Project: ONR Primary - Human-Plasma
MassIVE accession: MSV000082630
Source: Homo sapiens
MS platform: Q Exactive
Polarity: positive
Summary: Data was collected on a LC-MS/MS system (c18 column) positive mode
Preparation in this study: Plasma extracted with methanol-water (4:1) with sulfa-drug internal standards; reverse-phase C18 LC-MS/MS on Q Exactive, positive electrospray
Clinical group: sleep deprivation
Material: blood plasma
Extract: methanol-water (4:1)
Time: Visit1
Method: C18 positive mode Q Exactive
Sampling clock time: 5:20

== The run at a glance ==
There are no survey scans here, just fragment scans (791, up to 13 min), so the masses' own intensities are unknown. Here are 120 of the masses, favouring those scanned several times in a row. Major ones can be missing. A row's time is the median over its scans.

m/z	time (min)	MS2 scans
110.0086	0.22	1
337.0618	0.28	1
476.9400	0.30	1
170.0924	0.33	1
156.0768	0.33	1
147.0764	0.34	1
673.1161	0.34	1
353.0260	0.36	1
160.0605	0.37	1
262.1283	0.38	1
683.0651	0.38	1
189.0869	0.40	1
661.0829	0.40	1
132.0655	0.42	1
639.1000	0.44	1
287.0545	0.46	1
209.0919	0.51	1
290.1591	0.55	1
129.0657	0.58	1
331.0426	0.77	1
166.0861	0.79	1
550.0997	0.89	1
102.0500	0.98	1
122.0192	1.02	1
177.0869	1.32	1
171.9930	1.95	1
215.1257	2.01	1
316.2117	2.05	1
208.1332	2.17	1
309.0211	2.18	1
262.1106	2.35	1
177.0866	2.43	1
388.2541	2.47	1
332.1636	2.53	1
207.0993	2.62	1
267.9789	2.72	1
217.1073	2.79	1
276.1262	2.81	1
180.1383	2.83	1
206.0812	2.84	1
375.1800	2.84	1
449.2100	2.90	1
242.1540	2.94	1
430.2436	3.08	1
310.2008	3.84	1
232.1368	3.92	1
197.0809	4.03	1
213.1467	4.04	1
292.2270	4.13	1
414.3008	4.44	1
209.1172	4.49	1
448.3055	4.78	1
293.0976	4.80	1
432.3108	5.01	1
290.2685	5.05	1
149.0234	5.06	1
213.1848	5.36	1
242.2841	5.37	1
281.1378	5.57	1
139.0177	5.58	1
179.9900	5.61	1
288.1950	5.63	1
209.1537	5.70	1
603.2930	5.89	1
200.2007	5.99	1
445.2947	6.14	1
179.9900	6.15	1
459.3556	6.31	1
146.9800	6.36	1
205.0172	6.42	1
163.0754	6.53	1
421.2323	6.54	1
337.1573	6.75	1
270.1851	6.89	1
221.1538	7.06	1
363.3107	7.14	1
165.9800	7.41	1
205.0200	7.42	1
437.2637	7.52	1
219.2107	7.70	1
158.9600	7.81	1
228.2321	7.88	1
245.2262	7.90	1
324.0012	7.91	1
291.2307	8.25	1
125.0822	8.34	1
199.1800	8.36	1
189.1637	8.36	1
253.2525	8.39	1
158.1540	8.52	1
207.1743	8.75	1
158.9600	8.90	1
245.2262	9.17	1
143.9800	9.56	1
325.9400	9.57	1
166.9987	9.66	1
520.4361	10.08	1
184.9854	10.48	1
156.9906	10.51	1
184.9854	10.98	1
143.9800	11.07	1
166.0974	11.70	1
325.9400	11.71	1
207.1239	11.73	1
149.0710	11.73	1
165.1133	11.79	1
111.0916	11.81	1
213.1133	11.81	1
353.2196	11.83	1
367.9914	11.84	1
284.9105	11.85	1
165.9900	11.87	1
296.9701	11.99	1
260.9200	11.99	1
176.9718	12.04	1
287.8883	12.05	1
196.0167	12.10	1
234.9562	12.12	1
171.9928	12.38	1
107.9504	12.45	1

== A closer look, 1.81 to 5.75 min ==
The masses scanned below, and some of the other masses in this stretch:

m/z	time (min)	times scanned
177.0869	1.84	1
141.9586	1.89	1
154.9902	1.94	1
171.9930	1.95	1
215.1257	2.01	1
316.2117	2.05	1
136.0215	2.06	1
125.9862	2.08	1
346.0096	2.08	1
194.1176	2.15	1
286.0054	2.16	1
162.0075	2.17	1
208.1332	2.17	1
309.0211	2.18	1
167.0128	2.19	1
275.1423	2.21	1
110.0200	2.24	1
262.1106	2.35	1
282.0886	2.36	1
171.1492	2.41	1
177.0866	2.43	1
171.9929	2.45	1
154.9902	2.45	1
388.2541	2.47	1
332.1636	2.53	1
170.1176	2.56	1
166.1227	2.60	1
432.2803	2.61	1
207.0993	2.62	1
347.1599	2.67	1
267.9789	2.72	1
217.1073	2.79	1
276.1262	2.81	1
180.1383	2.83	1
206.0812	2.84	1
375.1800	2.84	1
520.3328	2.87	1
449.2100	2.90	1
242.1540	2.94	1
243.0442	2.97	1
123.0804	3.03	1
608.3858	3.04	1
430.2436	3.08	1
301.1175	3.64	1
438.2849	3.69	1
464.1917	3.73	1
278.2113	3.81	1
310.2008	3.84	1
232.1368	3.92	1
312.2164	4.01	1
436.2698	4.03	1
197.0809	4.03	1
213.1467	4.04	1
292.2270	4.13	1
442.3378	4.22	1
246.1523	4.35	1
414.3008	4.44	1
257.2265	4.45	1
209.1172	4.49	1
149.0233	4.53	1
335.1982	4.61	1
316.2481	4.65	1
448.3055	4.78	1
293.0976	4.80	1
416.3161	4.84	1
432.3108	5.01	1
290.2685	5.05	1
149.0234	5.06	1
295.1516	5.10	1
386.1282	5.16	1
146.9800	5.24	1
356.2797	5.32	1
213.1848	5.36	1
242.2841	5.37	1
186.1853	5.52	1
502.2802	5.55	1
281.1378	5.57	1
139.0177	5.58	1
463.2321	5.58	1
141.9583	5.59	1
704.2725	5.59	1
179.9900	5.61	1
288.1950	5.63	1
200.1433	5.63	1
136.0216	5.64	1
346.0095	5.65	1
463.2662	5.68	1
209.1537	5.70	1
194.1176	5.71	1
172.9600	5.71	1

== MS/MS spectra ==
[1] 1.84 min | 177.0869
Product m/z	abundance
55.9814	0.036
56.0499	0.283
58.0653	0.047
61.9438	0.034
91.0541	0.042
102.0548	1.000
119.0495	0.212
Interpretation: Likely Ethylenediaminediacetic acid, O=C(O)CNCCNCC(=O)O (C6H12N2O4, [M+H]+).
Candidates for C6H12N2O4 [M+H]+, with the chance of each:
  71% Ethylenediaminediacetic acid, O=C(O)CNCCNCC(=O)O
  11% 2-[2-aminoethyl(carboxymethyl)amino]acetic acid, NCCN(CC(=O)O)CC(=O)O
  18% not listed
Peaks:
  102.0548 = C4H8NO2+
  58.0653 = C3H8N+
  56.0499 = C3H6N+

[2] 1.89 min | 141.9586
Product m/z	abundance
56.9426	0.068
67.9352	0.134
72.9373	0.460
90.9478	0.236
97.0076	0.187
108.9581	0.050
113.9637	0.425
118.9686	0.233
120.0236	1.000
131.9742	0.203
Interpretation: Likely inorganic or metal-containing ion.

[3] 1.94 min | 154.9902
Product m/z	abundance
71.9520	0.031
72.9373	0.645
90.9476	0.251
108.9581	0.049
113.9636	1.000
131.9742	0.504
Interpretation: Likely inorganic or metal-containing ion.

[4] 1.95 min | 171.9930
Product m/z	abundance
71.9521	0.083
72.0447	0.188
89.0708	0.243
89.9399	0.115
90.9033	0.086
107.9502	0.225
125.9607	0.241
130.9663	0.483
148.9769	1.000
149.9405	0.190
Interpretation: Likely inorganic or metal-containing ion.

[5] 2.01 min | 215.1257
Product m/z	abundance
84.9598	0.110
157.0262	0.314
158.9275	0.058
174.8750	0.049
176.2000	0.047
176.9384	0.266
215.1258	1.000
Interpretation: Likely inorganic or metal-containing ion. A better scan would help confirm this.

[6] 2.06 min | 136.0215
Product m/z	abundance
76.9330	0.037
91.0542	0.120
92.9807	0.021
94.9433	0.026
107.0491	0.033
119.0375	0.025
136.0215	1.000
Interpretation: Likely inorganic or metal-containing ion. A better scan would help confirm this.

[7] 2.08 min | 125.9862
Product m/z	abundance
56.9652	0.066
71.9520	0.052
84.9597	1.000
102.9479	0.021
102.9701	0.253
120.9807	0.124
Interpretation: Probably not a sample metabolite as such: calcium adduct ion, CaC3H4NO2+.

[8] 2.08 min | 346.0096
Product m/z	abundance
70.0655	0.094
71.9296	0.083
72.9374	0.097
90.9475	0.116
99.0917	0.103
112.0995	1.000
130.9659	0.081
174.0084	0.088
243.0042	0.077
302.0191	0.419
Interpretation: Neutral losses: CO2 to 302.0191. Fragments with one fitting formula: 99.0917 C5H11N2+, 70.0655 C4H8N+. Formula: undetermined. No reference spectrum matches.

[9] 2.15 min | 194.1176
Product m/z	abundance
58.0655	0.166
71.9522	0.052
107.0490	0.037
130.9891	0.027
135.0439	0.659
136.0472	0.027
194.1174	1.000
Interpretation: Tentatively (4-carboxyphenyl)methyl-trimethylazanium, C[N+](C)(C)Cc1ccc(C(=O)O)cc1 or a related isomer (C11H16NO2, [M]+).
Candidates for C11H16NO2 [M]+, with the chance of each:
  39% (4-carboxyphenyl)methyl-trimethylazanium, C[N+](C)(C)Cc1ccc(C(=O)O)cc1
  6% (3-carboxyphenyl)methyl-trimethylazanium, C[N+](C)(C)Cc1cccc(C(=O)O)c1
  55% not listed
Peaks:
  194.1174 = C11H16NO2+ precursor
  135.0439 = C8H7O2+
  107.0490 = C7H7O+
  58.0655 = C3H8N+

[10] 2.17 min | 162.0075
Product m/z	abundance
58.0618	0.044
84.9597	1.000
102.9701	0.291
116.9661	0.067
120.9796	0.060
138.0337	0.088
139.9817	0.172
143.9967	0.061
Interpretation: Likely inorganic or metal-containing ion.

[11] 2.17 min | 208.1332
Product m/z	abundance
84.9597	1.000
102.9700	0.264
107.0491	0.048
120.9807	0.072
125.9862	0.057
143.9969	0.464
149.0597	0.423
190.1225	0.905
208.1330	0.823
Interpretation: Ion formula C12H18NO2+; adduct and structure open. A better scan would help confirm this.

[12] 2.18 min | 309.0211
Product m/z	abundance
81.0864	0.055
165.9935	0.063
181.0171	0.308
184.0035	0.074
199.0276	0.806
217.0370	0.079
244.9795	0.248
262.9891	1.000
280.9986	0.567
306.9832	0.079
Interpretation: Probably not a sample metabolite as such: calcium adduct ion, CaC11H13N2O4S+.

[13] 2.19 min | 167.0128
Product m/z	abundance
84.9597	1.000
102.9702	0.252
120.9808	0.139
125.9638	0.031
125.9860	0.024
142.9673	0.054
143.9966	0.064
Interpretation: Likely inorganic or metal-containing ion.

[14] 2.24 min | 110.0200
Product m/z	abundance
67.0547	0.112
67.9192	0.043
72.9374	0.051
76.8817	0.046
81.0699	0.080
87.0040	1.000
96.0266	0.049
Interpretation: Likely inorganic or metal-containing ion. A better scan would help confirm this.

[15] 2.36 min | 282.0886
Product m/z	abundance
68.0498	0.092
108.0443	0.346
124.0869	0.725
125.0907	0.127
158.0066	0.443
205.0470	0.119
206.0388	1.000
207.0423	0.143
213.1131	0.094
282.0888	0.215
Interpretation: Fragments with one fitting formula: 124.0869 C6H10N3+, 108.0443 C6H6NO+, 68.0498 C4H6N+. Formula: undetermined. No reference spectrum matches.

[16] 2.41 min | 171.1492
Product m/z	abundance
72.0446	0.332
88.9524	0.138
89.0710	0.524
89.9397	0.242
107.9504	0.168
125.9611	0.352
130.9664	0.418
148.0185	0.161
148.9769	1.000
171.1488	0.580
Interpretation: Ion formula probably C9H19N2O+. Some main peaks are unassigned, so the spectrum may be mixed.

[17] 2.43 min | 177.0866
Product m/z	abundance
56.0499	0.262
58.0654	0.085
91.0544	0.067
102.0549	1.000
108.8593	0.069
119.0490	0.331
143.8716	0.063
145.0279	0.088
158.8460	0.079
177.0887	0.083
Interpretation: Likely Ethylenediaminediacetic acid, O=C(O)CNCCNCC(=O)O (C6H12N2O4, [M+H]+). Class: Carboxylic acids and derivatives. A better scan would help confirm this.
Candidates for C6H12N2O4 [M+H]+, with the chance of each:
  77% Ethylenediaminediacetic acid, O=C(O)CNCCNCC(=O)O
  23% not listed
Peaks:
  177.0887 = C6H13N2O4+ precursor
  102.0549 = C4H8NO2+
  58.0654 = C3H8N+
  56.0499 = C3H6N+

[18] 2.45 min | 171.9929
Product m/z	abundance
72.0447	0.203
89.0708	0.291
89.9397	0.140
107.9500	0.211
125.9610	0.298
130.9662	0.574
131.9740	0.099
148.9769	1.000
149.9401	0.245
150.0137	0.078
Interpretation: Likely inorganic or metal-containing ion.

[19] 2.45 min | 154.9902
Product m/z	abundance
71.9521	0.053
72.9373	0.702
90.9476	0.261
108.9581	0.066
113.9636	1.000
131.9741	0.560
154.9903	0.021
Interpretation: Likely inorganic or metal-containing ion.

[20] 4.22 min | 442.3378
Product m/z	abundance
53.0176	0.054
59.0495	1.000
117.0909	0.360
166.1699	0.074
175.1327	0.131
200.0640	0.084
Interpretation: Likely PPG (7), CC(O)COC(C)COC(C)COC(C)COC(C)COC(C)COC(C)CO (C21H44O8, [M+NH4]+).
Candidates for C21H44O8 [M+NH4]+, with the chance of each:
  83% PPG (7), CC(O)COC(C)COC(C)COC(C)COC(C)COC(C)COC(C)CO
  3% CC(O)COCC(C)OCC(C)OCC(C)OCC(C)OCC(C)OCC(C)O
  14% not listed
Peaks:
  175.1327 = C9H19O3+
  117.0909 = C6H13O2+
  59.0495 = C3H7O+

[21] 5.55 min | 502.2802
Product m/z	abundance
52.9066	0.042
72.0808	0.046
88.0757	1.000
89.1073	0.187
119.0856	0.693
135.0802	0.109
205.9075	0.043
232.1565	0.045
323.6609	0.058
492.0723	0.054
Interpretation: Fragments with one fitting formula: 135.0802 C9H11O+, 119.0856 C9H11+, 89.1073 C4H13N2+, 88.0757 C4H10NO+. Formula: undetermined. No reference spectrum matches.

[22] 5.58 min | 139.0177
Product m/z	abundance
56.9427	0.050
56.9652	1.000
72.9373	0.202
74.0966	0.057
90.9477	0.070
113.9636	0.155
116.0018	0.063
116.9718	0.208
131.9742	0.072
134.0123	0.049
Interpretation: Likely inorganic or metal-containing ion.

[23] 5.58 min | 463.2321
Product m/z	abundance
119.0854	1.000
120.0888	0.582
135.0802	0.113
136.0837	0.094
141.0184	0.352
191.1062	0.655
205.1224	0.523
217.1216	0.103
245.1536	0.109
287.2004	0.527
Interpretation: Ion formula probably C25H35O8+. A better scan would help confirm this.
Peaks:
  287.2004 = C19H27O2+
  245.1536 = C16H21O2+
  217.1216 = C14H17O2+
  205.1224 = C13H17O2+
  191.1062 = C12H15O2+
  141.0184 = C6H5O4+
  135.0802 = C9H11O+
  119.0854 = C9H11+

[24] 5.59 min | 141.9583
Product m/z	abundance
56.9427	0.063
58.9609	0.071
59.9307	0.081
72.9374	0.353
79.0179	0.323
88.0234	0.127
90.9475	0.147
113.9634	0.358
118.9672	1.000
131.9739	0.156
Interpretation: Likely inorganic or metal-containing ion.

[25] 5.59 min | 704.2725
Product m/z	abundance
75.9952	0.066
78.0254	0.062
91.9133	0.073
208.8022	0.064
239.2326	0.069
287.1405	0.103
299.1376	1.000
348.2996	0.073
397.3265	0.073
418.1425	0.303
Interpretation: Tentative formulas, best first: C36H42ClF3N3O6+ 0.84. If right, neutral C36H41ClF3N3O6, [M+H]+. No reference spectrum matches.

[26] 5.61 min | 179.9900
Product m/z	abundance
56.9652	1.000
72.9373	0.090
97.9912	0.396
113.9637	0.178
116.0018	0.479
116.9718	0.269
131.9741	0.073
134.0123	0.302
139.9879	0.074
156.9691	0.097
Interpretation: Likely inorganic or metal-containing ion.

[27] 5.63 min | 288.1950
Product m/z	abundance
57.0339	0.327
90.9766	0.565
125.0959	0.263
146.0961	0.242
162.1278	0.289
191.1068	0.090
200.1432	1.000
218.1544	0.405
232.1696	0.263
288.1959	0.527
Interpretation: Ion formula probably C18H26NO2+. A better scan would help confirm this.
Peaks:
  288.1959 = C18H26NO2+ precursor
  232.1696 = C15H22NO+
  218.1544 = C14H20NO+
  200.1432 = C14H18N+
  191.1068 = C12H15O2+
  162.1278 = C11H16N+
  146.0961 = C10H12N+
  125.0959 = C8H13O+
  57.0339 = C3H5O+

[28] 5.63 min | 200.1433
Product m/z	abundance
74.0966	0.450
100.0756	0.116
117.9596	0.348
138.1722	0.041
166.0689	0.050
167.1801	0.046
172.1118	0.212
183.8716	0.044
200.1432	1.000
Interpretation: Ion formula C14H18N+; adduct and structure open. A better scan would help confirm this.
Peaks:
  200.1432 = C14H18N+ precursor
  172.1118 = C12H14N+
  74.0966 = C4H12N+

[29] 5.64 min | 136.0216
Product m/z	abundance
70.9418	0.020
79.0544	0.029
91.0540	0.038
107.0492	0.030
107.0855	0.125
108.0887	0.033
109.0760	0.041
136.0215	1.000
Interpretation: Ion formula probably C7H6NS+.

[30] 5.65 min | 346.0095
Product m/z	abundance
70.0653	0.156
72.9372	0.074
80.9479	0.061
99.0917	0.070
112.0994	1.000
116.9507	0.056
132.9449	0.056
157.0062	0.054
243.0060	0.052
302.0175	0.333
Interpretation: Fragments with one fitting formula: 99.0917 C5H11N2+, 70.0653 C4H8N+. Commonly read as 70.0653 (proline immonium), though other structures fit. Formula: undetermined. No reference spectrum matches.

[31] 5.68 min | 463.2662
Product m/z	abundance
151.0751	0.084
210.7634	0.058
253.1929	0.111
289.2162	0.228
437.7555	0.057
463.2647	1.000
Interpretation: Tentative formulas, best first: C24H40NaO7+ 0.35. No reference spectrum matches.

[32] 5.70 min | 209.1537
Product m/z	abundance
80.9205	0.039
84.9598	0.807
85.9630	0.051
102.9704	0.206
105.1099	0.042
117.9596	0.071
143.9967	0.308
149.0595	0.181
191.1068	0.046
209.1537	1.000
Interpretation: Ion formula probably C13H21O2+. A better scan would help confirm this. Some main peaks are unassigned, so the spectrum may be mixed.

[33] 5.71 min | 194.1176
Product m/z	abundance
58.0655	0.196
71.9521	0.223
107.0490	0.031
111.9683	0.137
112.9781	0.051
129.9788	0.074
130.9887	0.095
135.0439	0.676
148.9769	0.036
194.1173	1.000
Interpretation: C11H16NO2+; most likely C11H16NO2 as [M]+. No structure assigned.
Candidates for C11H16NO2 [M]+, with the chance of each:
  48% (4-carboxyphenyl)methyl-trimethylazanium, C[N+](C)(C)Cc1ccc(C(=O)O)cc1
  3% (3-carboxyphenyl)methyl-trimethylazanium, C[N+](C)(C)Cc1cccc(C(=O)O)c1
  49% not listed
Peaks:
  194.1173 = C11H16NO2+ precursor
  135.0439 = C8H7O2+
  107.0490 = C7H7O+
  58.0655 = C3H8N+

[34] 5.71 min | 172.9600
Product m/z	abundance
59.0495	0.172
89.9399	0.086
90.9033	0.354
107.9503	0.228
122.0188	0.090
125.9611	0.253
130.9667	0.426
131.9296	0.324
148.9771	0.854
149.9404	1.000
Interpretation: Likely inorganic or metal-containing ion.

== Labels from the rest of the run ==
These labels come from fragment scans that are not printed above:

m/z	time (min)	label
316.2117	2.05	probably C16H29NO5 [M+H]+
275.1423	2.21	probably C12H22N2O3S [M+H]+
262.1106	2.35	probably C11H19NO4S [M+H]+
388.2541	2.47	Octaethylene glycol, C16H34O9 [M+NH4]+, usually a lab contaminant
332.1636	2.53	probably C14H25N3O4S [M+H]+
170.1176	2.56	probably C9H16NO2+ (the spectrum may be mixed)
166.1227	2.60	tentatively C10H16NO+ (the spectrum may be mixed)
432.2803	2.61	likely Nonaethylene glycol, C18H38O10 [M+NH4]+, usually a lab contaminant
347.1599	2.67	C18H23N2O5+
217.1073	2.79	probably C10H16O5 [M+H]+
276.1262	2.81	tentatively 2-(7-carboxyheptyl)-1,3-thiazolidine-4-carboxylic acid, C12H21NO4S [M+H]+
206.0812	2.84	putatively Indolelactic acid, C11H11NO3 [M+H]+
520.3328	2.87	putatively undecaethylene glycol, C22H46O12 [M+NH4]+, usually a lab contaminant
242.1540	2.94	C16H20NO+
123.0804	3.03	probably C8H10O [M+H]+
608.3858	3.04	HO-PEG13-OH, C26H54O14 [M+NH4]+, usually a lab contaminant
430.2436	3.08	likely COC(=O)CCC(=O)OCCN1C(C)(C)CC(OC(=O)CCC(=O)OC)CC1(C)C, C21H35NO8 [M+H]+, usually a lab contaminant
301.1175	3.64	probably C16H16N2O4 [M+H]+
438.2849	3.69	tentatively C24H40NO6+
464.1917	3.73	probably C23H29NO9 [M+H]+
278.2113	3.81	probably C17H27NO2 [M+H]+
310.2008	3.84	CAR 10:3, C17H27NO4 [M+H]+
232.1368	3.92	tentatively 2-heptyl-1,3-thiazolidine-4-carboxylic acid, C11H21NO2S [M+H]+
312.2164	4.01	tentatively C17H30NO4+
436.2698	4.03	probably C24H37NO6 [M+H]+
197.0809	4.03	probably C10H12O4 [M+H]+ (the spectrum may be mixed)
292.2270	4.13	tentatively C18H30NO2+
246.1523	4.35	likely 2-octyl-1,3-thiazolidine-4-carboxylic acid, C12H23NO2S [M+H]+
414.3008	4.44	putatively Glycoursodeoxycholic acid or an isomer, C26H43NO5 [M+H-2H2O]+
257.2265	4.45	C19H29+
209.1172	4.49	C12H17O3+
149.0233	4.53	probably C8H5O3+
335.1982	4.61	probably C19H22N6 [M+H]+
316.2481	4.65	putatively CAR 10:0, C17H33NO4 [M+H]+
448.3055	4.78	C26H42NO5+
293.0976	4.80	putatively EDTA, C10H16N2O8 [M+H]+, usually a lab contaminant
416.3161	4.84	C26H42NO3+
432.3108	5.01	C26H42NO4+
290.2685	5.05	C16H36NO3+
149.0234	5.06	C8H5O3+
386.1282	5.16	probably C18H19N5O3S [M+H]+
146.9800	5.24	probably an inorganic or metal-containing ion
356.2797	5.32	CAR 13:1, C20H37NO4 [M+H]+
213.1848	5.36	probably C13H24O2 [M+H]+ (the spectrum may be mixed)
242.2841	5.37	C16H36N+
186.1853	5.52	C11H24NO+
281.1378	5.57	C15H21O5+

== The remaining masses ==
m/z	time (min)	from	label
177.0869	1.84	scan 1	likely Ethylenediaminediacetic acid, C6H12N2O4 [M+H]+
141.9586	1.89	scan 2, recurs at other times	probably an inorganic or metal-containing ion (perhaps background, or a peak's tail)
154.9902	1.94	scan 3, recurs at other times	probably an inorganic or metal-containing ion (perhaps background, or a peak's tail)
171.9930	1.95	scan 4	probably an inorganic or metal-containing ion
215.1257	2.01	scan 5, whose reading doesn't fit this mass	not assigned
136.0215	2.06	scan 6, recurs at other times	probably an inorganic or metal-containing ion (perhaps background, or a peak's tail)
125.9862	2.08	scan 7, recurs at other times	probably a calcium adduct ion (perhaps background, or a peak's tail)
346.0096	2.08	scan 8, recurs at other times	not assigned (perhaps background, or a peak's tail)
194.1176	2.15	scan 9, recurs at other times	tentatively (4-carboxyphenyl)methyl-trimethylazanium or an isomer, C11H16NO2 [M]+, usually a lab contaminant (perhaps background, or a peak's tail)
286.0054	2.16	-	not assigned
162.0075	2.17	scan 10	probably an inorganic or metal-containing ion
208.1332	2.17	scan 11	probably C12H18NO2+
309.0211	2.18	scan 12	probably a calcium adduct ion
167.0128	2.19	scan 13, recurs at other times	probably an inorganic or metal-containing ion (perhaps background, or a peak's tail)
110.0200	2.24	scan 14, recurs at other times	probably an inorganic or metal-containing ion (perhaps background, or a peak's tail)
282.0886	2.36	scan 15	not assigned
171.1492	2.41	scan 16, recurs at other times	tentatively C9H19N2O+ (the spectrum may be mixed) (perhaps background, or a peak's tail)
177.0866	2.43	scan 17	likely Ethylenediaminediacetic acid, C6H12N2O4 [M+H]+
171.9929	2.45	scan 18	probably an inorganic or metal-containing ion
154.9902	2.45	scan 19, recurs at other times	probably an inorganic or metal-containing ion (perhaps background, or a peak's tail)
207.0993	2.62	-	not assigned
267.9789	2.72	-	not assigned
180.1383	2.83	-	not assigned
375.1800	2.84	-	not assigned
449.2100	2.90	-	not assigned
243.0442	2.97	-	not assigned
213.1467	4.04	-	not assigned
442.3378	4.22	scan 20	likely PPG (7), C21H44O8 [M+NH4]+, usually a lab contaminant
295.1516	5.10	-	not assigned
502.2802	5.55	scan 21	not assigned
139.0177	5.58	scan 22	probably an inorganic or metal-containing ion
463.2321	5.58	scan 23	tentatively C25H35O8+
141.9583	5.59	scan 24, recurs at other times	probably an inorganic or metal-containing ion (perhaps background, or a peak's tail)
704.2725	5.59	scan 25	not assigned
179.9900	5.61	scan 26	probably an inorganic or metal-containing ion
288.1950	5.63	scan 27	tentatively C18H26NO2+
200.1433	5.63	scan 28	probably C14H18N+
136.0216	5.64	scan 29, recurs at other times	tentatively C7H6NS+ (perhaps background, or a peak's tail)
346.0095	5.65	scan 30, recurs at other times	not assigned (perhaps background, or a peak's tail)
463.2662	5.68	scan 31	not assigned
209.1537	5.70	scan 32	tentatively C13H21O2+ (the spectrum may be mixed)
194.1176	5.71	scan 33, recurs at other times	probably C11H16NO2 [M]+ (perhaps background, or a peak's tail)
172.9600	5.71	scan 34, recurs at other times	probably an inorganic or metal-containing ion (perhaps background, or a peak's tail)